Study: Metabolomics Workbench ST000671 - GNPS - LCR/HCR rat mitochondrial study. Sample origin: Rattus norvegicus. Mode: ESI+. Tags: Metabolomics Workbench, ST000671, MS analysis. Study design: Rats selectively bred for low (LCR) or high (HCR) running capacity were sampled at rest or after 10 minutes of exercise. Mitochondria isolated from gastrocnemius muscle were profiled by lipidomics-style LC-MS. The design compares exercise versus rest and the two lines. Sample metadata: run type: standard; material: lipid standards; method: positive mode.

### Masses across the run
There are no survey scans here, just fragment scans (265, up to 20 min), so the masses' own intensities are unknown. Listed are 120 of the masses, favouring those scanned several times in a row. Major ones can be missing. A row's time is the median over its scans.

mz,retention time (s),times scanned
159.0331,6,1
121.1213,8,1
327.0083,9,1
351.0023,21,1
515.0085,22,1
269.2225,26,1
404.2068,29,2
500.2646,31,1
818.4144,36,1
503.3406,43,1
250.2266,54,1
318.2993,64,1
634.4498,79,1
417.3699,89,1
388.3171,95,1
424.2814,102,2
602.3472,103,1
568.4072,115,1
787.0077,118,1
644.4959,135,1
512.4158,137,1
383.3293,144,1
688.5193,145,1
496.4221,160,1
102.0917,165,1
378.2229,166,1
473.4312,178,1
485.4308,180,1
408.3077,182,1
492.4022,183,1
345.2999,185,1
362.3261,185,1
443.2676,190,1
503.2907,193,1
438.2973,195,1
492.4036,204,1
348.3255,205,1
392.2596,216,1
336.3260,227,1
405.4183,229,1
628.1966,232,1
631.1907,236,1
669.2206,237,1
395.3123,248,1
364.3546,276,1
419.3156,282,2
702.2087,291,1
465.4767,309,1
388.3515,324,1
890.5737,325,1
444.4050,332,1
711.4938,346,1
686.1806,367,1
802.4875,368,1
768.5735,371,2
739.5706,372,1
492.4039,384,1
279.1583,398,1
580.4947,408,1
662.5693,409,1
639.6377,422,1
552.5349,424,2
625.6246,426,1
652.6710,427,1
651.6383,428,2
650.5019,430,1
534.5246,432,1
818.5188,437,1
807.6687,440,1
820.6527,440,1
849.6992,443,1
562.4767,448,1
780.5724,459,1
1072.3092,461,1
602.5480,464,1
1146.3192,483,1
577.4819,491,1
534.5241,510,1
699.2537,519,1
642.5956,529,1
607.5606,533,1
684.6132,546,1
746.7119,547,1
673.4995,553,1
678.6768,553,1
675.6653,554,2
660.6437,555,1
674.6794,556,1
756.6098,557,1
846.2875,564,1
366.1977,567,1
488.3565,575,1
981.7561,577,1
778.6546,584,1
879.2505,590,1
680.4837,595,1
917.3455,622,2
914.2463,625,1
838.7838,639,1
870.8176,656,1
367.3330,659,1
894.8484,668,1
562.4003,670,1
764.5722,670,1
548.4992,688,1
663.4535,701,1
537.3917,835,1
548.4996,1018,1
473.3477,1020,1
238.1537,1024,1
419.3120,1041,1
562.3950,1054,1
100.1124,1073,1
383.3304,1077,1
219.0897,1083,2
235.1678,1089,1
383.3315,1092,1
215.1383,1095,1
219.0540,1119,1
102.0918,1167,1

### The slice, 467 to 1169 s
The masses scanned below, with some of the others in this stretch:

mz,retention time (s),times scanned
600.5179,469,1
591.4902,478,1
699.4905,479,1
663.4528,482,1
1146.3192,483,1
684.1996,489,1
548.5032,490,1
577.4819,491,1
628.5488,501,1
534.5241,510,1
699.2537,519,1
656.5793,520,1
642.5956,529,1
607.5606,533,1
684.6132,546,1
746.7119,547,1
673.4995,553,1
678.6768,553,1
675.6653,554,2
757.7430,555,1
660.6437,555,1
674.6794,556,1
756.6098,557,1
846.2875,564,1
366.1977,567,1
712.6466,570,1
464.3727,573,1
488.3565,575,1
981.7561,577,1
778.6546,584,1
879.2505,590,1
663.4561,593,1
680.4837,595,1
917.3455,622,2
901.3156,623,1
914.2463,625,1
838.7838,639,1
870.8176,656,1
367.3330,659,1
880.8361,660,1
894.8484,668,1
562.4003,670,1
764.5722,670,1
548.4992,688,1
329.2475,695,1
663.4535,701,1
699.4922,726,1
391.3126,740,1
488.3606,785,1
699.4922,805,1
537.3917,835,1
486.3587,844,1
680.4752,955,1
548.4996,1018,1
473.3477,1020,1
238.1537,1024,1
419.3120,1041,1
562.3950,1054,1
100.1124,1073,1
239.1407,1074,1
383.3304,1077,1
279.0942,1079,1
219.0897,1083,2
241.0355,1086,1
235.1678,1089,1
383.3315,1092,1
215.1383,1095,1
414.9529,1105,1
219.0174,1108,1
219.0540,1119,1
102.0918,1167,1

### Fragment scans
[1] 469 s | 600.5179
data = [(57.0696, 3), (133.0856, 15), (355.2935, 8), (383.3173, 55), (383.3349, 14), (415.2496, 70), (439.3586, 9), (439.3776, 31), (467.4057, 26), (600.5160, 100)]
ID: Level 3: TG 32:0 | C35H66O6 | [M+NH4]+. Sum composition; the individual chains are not resolved.
Peak formulas, by exact mass: 57.0696 = C4H9+; 383.3173 = C23H43O4+; 439.3776 = C27H51O4+; 600.5160 = precursor

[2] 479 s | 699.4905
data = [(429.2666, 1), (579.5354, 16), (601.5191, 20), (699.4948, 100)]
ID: Best ion formula, uncertain: C37H73NaO8P+. Likely class: Glycerophospholipids.
Peak formulas, by exact mass: 579.5354 = C35H72NaO4+; 601.5191 = C37H70NaO4+; 699.4948 = precursor

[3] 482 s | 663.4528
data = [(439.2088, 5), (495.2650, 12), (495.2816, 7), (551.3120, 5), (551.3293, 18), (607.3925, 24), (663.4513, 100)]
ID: Likely Tris(2,4-di-tert-butylphenyl)phosphate, CC(C)(C)c1ccc(OP(=O)(Oc2ccc(C(C)(C)C)cc2C(C)(C)C)Oc2ccc(C(C)(C)C)cc2C(C)(C)C)c(C(C)(C)C)c1 (C42H63O4P, [M+H]+). Likely class: Organic phosphoric acids and derivatives.
Peak formulas, by exact mass: 495.2650 = C30H40O4P+; 551.3293 = C34H48O4P+; 607.3925 = C38H56O4P+; 663.4513 = precursor
Possible structures for C42H63O4P [M+H]+ (probability): 0.77 Tris(2,4-di-tert-butylphenyl)phosphate, CC(C)(C)c1ccc(OP(=O)(Oc2ccc(C(C)(C)C)cc2C(C)(C)C)Oc2ccc(C(C)(C)C)cc2C(C)(C)C)c(C(C)(C)C)c1; 0.04 tris(3,5-ditert-butylphenyl) phosphate, CC(C)(C)c1cc(OP(=O)(Oc2cc(C(C)(C)C)cc(C(C)(C)C)c2)Oc2cc(C(C)(C)C)cc(C(C)(C)C)c2)cc(C(C)(C)C)c1; 0.19 none of these

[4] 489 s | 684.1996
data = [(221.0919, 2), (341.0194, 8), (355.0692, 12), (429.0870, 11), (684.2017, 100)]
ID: Likely siloxane background ion. This scan alone may not settle the call.

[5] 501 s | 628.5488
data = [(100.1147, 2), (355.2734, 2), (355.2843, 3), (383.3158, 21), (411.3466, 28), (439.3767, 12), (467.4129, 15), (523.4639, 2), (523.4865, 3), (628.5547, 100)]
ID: [M+NH4]+ of TG 34:0, C37H70O6 (rule-based lipid annotation).
Peak formulas, by exact mass: 355.2843 = C21H39O4+; 383.3158 = C23H43O4+; 411.3466 = C25H47O4+; 439.3767 = C27H51O4+; 467.4129 = C29H55O4+; 628.5547 = precursor

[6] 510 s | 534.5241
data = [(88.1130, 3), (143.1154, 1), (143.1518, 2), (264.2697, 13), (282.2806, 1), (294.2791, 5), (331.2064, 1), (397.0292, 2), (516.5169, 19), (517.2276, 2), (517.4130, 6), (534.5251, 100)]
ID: Fragments are those of a ceramide. Mass fits Cer 18:1;O2/17:0, C35H69NO3, as [M+H-H2O]+. Double-bond positions are not determined.
Peak formulas, by exact mass: 88.1130 = C5H14N+; 264.2697 = C18H34N+; 282.2806 = C18H36NO+; 294.2791 = C19H36NO+; 516.5169 = C35H66NO+; 534.5251 = precursor

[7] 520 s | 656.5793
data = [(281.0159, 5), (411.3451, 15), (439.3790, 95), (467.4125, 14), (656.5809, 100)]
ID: Level 3: TG 36:0 | C39H74O6 | [M+NH4]+. Only the total of carbons and double bonds is known.
Peak formulas, by exact mass: 411.3451 = C25H47O4+; 439.3790 = C27H51O4+; 467.4125 = C29H55O4+; 656.5809 = precursor

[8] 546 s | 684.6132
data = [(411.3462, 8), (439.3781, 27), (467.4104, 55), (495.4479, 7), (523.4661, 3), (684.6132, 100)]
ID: Level 3: TG 38:0 | C41H78O6 | [M+NH4]+.
Peak formulas, by exact mass: 411.3462 = C25H47O4+; 439.3781 = C27H51O4+; 467.4104 = C29H55O4+; 684.6132 = precursor

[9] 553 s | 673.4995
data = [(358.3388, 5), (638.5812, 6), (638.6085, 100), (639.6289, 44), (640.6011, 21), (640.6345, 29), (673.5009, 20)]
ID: Likely inorganic or metal-containing ion.

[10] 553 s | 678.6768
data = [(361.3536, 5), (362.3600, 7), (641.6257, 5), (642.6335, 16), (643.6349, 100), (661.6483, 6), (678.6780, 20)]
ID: Best ion formula, uncertain: C44H88NO3+.
Peak formulas, by exact mass: 642.6335 = C44H82O2+•; 643.6349 = C44H83O2+; 661.6483 = C44H85O3+; 678.6780 = precursor

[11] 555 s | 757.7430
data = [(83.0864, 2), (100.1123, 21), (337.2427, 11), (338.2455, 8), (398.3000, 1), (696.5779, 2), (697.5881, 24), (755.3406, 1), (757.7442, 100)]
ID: By mass alone: 100.1123 C6H14N+, 83.0864 C6H11+. No confident formula. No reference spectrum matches.

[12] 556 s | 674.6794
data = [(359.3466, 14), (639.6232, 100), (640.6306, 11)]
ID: Likely inorganic or metal-containing ion.

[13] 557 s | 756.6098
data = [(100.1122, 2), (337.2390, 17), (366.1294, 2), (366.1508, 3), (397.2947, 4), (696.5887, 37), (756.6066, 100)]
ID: Precursor loses C2H4O2 to 696.5887. Candidate ion formulas, none certain: C47H82NO6+, score 0.34. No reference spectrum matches.

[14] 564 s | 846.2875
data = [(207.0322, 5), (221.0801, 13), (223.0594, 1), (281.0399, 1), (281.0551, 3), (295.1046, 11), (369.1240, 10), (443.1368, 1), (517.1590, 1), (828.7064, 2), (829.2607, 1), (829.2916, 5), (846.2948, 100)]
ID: Likely siloxane background ion.

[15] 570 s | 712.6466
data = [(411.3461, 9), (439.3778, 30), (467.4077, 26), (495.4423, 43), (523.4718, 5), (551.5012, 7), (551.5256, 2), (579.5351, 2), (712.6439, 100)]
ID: [M+NH4]+ of TG 40:0, C43H82O6 (rule-based lipid annotation).
Peak formulas, by exact mass: 411.3461 = C25H47O4+; 439.3778 = C27H51O4+; 467.4077 = C29H55O4+; 495.4423 = C31H59O4+; 523.4718 = C33H63O4+; 551.5012 = C35H67O4+; 579.5351 = C37H71O4+; 712.6439 = precursor

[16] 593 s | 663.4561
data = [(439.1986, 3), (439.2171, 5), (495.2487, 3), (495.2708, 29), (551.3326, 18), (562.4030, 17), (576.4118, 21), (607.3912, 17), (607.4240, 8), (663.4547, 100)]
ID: The ion is C42H64O4P+. Likely class: Organic phosphoric acids and derivatives.
Peak formulas, by exact mass: 551.3326 = C34H48O4P+; 607.3912 = C38H56O4P+; 607.4240 = C39H60O3P+; 663.4547 = precursor

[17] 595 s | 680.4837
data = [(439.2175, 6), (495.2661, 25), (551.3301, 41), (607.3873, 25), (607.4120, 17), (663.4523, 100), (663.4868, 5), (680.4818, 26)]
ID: Likely Tris(2,4-di-tert-butylphenyl)phosphate, CC(C)(C)c1ccc(OP(=O)(Oc2ccc(C(C)(C)C)cc2C(C)(C)C)Oc2ccc(C(C)(C)C)cc2C(C)(C)C)c(C(C)(C)C)c1 (C42H63O4P, [M+NH4]+). Likely class: Organic phosphoric acids and derivatives.
Peak formulas, by exact mass: 495.2661 = C30H40O4P+; 551.3301 = C34H48O4P+; 607.3873 = C38H56O4P+; 607.4120 = C38H58NO3P+•; 663.4523 = C42H64O4P+; 680.4818 = precursor
Possible structures for C42H63O4P [M+NH4]+ (probability): 0.72 Tris(2,4-di-tert-butylphenyl)phosphate, CC(C)(C)c1ccc(OP(=O)(Oc2ccc(C(C)(C)C)cc2C(C)(C)C)Oc2ccc(C(C)(C)C)cc2C(C)(C)C)c(C(C)(C)C)c1; 0.04 tris(3,5-ditert-butylphenyl) phosphate, CC(C)(C)c1cc(OP(=O)(Oc2cc(C(C)(C)C)cc(C(C)(C)C)c2)Oc2cc(C(C)(C)C)cc(C(C)(C)C)c2)cc(C(C)(C)C)c1; 0.24 none of these

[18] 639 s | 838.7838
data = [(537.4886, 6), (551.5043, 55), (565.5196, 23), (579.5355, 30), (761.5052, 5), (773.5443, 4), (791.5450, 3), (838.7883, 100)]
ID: Level 3: TG 49:0 | C52H100O6 | [M+NH4]+.
Peak formulas, by exact mass: 537.4886 = C34H65O4+; 551.5043 = C35H67O4+; 565.5196 = C36H69O4+; 579.5355 = C37H71O4+; 838.7883 = precursor

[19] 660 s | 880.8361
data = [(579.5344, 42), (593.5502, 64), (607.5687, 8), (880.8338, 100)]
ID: [M+NH4]+ of TG 52:0, C55H106O6 (rule-based lipid annotation). Sum composition; the individual chains are not resolved.
Peak formulas, by exact mass: 579.5344 = C37H71O4+; 593.5502 = C38H73O4+; 607.5687 = C39H75O4+; 880.8338 = precursor

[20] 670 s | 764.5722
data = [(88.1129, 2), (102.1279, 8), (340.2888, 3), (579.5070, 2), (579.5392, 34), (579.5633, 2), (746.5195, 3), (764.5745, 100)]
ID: By mass alone: 102.1279 C6H16N+, 88.1129 C5H14N+. No confident formula. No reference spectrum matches.

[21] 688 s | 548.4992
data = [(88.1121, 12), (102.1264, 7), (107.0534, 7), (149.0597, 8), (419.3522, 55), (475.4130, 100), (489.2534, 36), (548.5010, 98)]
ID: Likely Irganox 1076, CCCCCCCCCCCCCCCCCCOC(=O)CCc1cc(C(C)(C)C)c(O)c(C(C)(C)C)c1 or a close isomer (C35H62O3, [M+NH4]+). Likely class: Fatty Acyls.
Peak formulas, by exact mass: 149.0597 = C9H9O2+; 419.3522 = C27H47O3+; 475.4130 = C31H55O3+; 548.5010 = precursor
Possible structures for C35H62O3 [M+NH4]+ (probability): 0.37 Irganox 1076, CCCCCCCCCCCCCCCCCCOC(=O)CCc1cc(C(C)(C)C)c(O)c(C(C)(C)C)c1; 0.03 octadecyl 3-(2,3-ditert-butyl-4-hydroxyphenyl)propanoate, CCCCCCCCCCCCCCCCCCOC(=O)CCc1ccc(O)c(C(C)(C)C)c1C(C)(C)C; 0.60 none of these

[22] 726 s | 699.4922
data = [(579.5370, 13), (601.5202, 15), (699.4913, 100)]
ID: Ion C37H73NaO8P+, likely [M+Na]+ of C37H73O8P; structure open. Likely class: Glycerophospholipids.
Peak formulas, by exact mass: 579.5370 = C35H72NaO4+; 601.5202 = C37H70NaO4+; 699.4913 = precursor

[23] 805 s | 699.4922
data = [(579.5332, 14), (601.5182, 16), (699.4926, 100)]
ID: Ion C37H73NaO8P+, likely [M+Na]+ of C37H73O8P; structure open. Likely class: Glycerophospholipids.
Peak formulas, by exact mass: 579.5332 = C35H72NaO4+; 601.5182 = C37H70NaO4+; 699.4926 = precursor

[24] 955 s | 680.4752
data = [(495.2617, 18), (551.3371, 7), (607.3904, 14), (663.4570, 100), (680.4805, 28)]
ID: Likely Tris(2,4-di-tert-butylphenyl)phosphate, CC(C)(C)c1ccc(OP(=O)(Oc2ccc(C(C)(C)C)cc2C(C)(C)C)Oc2ccc(C(C)(C)C)cc2C(C)(C)C)c(C(C)(C)C)c1 (C42H63O4P, [M+NH4]+). Likely class: Organic phosphoric acids and derivatives.
Peak formulas, by exact mass: 607.3904 = C38H56O4P+; 663.4570 = C42H64O4P+; 680.4805 = precursor
Possible structures for C42H63O4P [M+NH4]+ (probability): 0.73 Tris(2,4-di-tert-butylphenyl)phosphate, CC(C)(C)c1ccc(OP(=O)(Oc2ccc(C(C)(C)C)cc2C(C)(C)C)Oc2ccc(C(C)(C)C)cc2C(C)(C)C)c(C(C)(C)C)c1; 0.04 tris(3,5-ditert-butylphenyl) phosphate, CC(C)(C)c1cc(OP(=O)(Oc2cc(C(C)(C)C)cc(C(C)(C)C)c2)Oc2cc(C(C)(C)C)cc(C(C)(C)C)c2)cc(C(C)(C)C)c1; 0.23 none of these

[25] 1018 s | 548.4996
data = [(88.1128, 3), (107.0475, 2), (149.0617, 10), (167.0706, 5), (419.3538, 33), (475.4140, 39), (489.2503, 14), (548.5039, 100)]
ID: Likely Irganox 1076, CCCCCCCCCCCCCCCCCCOC(=O)CCc1cc(C(C)(C)C)c(O)c(C(C)(C)C)c1 or a close isomer (C35H62O3, [M+NH4]+). Likely class: Fatty Acyls.
Peak formulas, by exact mass: 167.0706 = C9H11O3+; 419.3538 = C27H47O3+; 475.4140 = C31H55O3+; 548.5039 = precursor
Possible structures for C35H62O3 [M+NH4]+ (probability): 0.38 Irganox 1076, CCCCCCCCCCCCCCCCCCOC(=O)CCc1cc(C(C)(C)C)c(O)c(C(C)(C)C)c1; 0.03 octadecyl 3-(2,3-ditert-butyl-4-hydroxyphenyl)propanoate, CCCCCCCCCCCCCCCCCCOC(=O)CCc1ccc(O)c(C(C)(C)C)c1C(C)(C)C; 0.59 none of these

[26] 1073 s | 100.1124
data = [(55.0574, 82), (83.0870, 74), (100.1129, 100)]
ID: The ion is C6H14N+.

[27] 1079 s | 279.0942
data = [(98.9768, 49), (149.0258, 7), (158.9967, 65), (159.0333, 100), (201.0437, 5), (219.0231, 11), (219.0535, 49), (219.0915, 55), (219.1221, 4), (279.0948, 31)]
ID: Likely metal adduct ion.

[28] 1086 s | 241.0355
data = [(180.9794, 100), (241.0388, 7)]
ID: Likely inorganic or metal-containing ion.

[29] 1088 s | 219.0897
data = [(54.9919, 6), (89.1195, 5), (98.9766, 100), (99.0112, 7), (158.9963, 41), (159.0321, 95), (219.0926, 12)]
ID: Likely metal adduct ion.

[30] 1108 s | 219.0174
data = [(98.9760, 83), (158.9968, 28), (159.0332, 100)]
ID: Likely calcium adduct ion: CaC4H9N3O5+.

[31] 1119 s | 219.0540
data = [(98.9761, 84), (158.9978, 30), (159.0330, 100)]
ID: Likely metal adduct ion.

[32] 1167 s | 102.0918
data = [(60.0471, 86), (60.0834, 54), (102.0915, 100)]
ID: Best ion formula, uncertain: C5H12NO+.

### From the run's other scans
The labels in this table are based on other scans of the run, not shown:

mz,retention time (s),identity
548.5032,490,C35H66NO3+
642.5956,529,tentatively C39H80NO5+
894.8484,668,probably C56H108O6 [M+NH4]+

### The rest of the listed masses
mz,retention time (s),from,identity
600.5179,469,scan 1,"TG 32:0, C35H66O6 [M+NH4]+"
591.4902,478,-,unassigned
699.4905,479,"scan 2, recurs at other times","tentatively C37H73NaO8P+ (perhaps background, or a peak's tail)"
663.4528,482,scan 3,"likely Tris(2,4-di-tert-butylphenyl)phosphate, C42H63O4P [M+H]+, usually a lab contaminant"
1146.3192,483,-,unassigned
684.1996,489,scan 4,probably a siloxane background ion
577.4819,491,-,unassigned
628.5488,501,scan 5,"TG 34:0, C37H70O6 [M+NH4]+"
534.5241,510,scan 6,"Cer 18:1;O2/17:0, C35H69NO3 [M+H-H2O]+"
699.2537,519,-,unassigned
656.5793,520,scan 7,"TG 36:0, C39H74O6 [M+NH4]+"
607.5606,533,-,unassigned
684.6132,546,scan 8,"TG 38:0, C41H78O6 [M+NH4]+"
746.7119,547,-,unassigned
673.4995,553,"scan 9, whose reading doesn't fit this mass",unassigned
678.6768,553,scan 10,tentatively C44H88NO3+
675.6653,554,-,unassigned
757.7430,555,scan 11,unassigned
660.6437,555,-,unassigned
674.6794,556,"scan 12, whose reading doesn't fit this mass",unassigned
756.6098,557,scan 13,unassigned
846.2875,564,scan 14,probably a siloxane background ion
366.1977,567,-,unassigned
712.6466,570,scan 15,"TG 40:0, C43H82O6 [M+NH4]+"
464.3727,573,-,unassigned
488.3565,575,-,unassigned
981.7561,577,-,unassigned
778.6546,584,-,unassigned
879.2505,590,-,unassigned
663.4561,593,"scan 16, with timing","probably [M+H]+ of the molecule that gives 680.4837 (likely Tris(2,4-di-tert-butylphenyl)phosphate), usually a lab contaminant"
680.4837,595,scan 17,"likely Tris(2,4-di-tert-butylphenyl)phosphate, C42H63O4P [M+NH4]+, usually a lab contaminant"
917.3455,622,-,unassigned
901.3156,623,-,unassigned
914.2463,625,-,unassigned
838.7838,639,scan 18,"TG 49:0, C52H100O6 [M+NH4]+"
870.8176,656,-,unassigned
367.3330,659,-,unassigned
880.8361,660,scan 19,"TG 52:0, C55H106O6 [M+NH4]+"
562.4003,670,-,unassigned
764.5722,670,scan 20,unassigned
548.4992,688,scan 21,"likely Irganox 1076 or an isomer, C35H62O3 [M+NH4]+, usually a lab contaminant"
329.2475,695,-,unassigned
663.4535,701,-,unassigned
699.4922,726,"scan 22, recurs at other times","probably C37H73O8P [M+Na]+ (perhaps background, or a peak's tail)"
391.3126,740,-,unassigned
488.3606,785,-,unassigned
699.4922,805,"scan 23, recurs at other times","probably C37H73O8P [M+Na]+ (perhaps background, or a peak's tail)"
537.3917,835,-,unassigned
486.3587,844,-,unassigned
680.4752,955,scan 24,"likely Tris(2,4-di-tert-butylphenyl)phosphate, C42H63O4P [M+NH4]+, usually a lab contaminant"
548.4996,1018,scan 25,"likely Irganox 1076 or an isomer, C35H62O3 [M+NH4]+, usually a lab contaminant"
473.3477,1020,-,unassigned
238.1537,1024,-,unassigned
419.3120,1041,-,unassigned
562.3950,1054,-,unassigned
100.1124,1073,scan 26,probably C6H14N+
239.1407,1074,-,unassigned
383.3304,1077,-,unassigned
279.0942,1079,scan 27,probably a metal adduct ion
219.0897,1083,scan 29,probably a metal adduct ion
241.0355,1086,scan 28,probably an inorganic or metal-containing ion
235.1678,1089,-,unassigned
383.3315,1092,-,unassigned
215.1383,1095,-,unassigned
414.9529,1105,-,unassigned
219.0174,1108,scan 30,probably a calcium adduct ion
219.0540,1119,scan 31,probably a metal adduct ion
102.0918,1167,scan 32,tentatively C5H12NO+

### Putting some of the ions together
- At 595 s, 2 masses probably come from one molecule, likely Tris(2,4-di-tert-butylphenyl)phosphate (C42H63O4P), usually a lab contaminant: 680.4837 [M+NH4]+ and 663.4561 [M+H]+.